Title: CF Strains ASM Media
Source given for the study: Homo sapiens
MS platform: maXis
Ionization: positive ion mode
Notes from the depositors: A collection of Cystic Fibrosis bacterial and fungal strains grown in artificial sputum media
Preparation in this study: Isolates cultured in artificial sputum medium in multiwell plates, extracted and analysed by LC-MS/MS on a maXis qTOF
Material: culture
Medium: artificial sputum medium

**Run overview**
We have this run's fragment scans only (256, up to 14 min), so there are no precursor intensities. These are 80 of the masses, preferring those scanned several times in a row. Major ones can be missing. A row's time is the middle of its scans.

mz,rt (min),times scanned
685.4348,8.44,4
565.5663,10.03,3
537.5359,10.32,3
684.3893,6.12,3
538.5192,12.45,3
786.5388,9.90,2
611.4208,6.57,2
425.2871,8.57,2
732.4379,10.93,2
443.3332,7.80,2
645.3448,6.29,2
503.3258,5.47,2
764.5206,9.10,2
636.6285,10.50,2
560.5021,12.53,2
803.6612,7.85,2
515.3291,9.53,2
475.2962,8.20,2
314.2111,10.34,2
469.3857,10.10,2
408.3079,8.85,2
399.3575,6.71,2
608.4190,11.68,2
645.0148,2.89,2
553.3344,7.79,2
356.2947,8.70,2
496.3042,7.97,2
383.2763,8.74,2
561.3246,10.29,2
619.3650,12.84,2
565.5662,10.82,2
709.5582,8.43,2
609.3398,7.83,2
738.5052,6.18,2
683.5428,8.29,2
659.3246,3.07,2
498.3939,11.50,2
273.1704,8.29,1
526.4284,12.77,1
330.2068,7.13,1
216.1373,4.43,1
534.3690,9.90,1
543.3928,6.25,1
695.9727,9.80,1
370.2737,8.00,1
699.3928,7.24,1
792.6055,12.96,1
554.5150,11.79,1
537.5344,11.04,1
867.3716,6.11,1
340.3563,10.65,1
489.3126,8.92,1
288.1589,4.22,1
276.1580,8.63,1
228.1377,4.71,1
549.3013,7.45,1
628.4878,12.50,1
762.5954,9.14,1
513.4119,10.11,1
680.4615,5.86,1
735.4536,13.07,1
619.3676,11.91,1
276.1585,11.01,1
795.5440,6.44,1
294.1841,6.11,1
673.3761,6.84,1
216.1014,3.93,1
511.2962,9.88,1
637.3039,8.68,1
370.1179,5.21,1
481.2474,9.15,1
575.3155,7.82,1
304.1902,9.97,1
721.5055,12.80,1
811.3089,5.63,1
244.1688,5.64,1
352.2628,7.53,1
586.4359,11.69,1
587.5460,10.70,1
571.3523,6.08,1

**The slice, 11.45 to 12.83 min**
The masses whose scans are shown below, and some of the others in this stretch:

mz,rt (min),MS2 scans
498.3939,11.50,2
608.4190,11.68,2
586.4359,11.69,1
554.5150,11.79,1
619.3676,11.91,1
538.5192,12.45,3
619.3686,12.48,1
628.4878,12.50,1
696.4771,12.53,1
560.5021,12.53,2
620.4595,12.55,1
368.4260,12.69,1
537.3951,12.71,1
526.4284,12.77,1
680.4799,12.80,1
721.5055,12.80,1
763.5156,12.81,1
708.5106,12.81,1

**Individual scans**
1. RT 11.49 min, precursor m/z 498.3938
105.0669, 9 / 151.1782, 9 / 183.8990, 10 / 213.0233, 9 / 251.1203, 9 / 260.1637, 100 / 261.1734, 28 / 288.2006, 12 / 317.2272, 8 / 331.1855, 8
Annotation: Tentative composition C32H52NO3+.
Peaks:
- 260.1637: C16H22NO2+

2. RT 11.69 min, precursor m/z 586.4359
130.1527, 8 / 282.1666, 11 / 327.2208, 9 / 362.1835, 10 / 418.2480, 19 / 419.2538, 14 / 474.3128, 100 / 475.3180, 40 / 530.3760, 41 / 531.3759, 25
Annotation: Tentative composition C38H56N3O2+.
Peaks:
- 362.1835: C22H24N3O2+
- 418.2480: C26H32N3O2+
- 474.3128: C30H40N3O2+
- 530.3760: C34H48N3O2+

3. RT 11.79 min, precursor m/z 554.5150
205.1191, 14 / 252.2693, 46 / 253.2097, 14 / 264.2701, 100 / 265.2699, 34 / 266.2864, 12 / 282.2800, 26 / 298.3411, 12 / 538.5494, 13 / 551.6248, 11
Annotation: Likely the lipid Cer 34:1;O3 (C34H67NO4, [M+H]+).
Peaks:
- 252.2693: C17H34N+
- 264.2701: C18H34N+
- 266.2864: C18H36N+
- 282.2800: C18H36NO+

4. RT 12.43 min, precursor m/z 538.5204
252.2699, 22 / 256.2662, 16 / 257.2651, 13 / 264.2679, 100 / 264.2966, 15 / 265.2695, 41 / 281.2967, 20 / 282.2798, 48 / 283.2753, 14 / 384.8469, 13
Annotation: ceramide; Cer 18:1;O2/16:0; C34H67NO3; [M+H]+.
Peaks:
- 252.2699: C17H34N+
- 264.2679: C18H34N+
- 282.2798: C18H36NO+

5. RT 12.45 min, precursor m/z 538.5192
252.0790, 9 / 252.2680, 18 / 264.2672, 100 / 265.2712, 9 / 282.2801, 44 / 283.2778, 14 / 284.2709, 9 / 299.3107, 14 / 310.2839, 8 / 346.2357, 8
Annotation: [M+H]+ of Cer 18:1;O2/16:0, C34H67NO3 (rule-based lipid annotation). Double-bond positions are not determined.
Peaks:
- 252.2680: C17H34N+
- 264.2672: C18H34N+
- 282.2801: C18H36NO+

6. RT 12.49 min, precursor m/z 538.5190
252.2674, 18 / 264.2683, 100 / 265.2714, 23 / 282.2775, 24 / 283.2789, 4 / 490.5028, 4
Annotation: Fragments are those of a ceramide. Mass fits Cer 18:1;O2/16:0, C34H67NO3, as [M+H]+. Double-bond positions are not determined.
Peaks:
- 252.2674: C17H34N+
- 264.2683: C18H34N+
- 282.2775: C18H36NO+

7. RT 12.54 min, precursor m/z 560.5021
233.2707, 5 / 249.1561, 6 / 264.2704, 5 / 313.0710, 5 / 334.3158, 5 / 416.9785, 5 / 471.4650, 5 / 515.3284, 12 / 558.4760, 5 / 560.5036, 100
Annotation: Composition C34H67NNaO3+; not identified further. Another ion of the same compound would help confirm this.

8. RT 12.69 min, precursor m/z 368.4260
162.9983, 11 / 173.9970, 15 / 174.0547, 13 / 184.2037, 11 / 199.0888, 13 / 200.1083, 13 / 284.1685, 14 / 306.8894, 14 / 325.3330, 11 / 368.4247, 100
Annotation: Tentative composition C25H54N+. This scan alone may not settle the call. Much of the strong signal is not assigned to this ion.

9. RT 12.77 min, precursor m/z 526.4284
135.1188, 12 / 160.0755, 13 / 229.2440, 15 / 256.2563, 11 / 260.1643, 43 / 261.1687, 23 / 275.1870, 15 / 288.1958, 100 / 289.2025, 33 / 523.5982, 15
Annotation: Tentative composition C34H56NO3+. This scan alone may not settle the call.
Peaks:
- 160.0755: C10H10NO+
- 260.1643: C16H22NO2+
- 288.1958: C18H26NO2+

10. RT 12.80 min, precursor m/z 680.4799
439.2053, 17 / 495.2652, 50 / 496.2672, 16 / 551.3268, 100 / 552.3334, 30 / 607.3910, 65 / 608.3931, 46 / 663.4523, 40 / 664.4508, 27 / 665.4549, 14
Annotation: Tentative composition C42H67NO4P+.
Peaks:
- 439.2053: C26H32O4P+
- 495.2652: C30H40O4P+
- 551.3268: C34H48O4P+
- 607.3910: C38H56O4P+
- 663.4523: C42H64O4P+
- 664.4508: C41H63NO4P+

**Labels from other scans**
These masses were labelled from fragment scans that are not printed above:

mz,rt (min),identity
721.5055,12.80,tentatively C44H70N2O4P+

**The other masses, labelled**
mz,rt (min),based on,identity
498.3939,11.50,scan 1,tentatively C32H52NO3+
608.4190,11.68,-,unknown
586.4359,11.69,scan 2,tentatively C38H56N3O2+
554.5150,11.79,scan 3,"likely Cer 34:1;O3, C34H67NO4 [M+H]+"
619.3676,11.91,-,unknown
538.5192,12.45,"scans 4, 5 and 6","Cer 18:1;O2/16:0, C34H67NO3 [M+H]+"
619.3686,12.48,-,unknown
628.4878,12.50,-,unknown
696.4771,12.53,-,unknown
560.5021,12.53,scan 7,probably C34H67NNaO3+
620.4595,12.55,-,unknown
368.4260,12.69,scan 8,tentatively C25H54N+ (the spectrum may be mixed)
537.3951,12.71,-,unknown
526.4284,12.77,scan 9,tentatively C34H56NO3+
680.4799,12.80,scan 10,tentatively C42H67NO4P+
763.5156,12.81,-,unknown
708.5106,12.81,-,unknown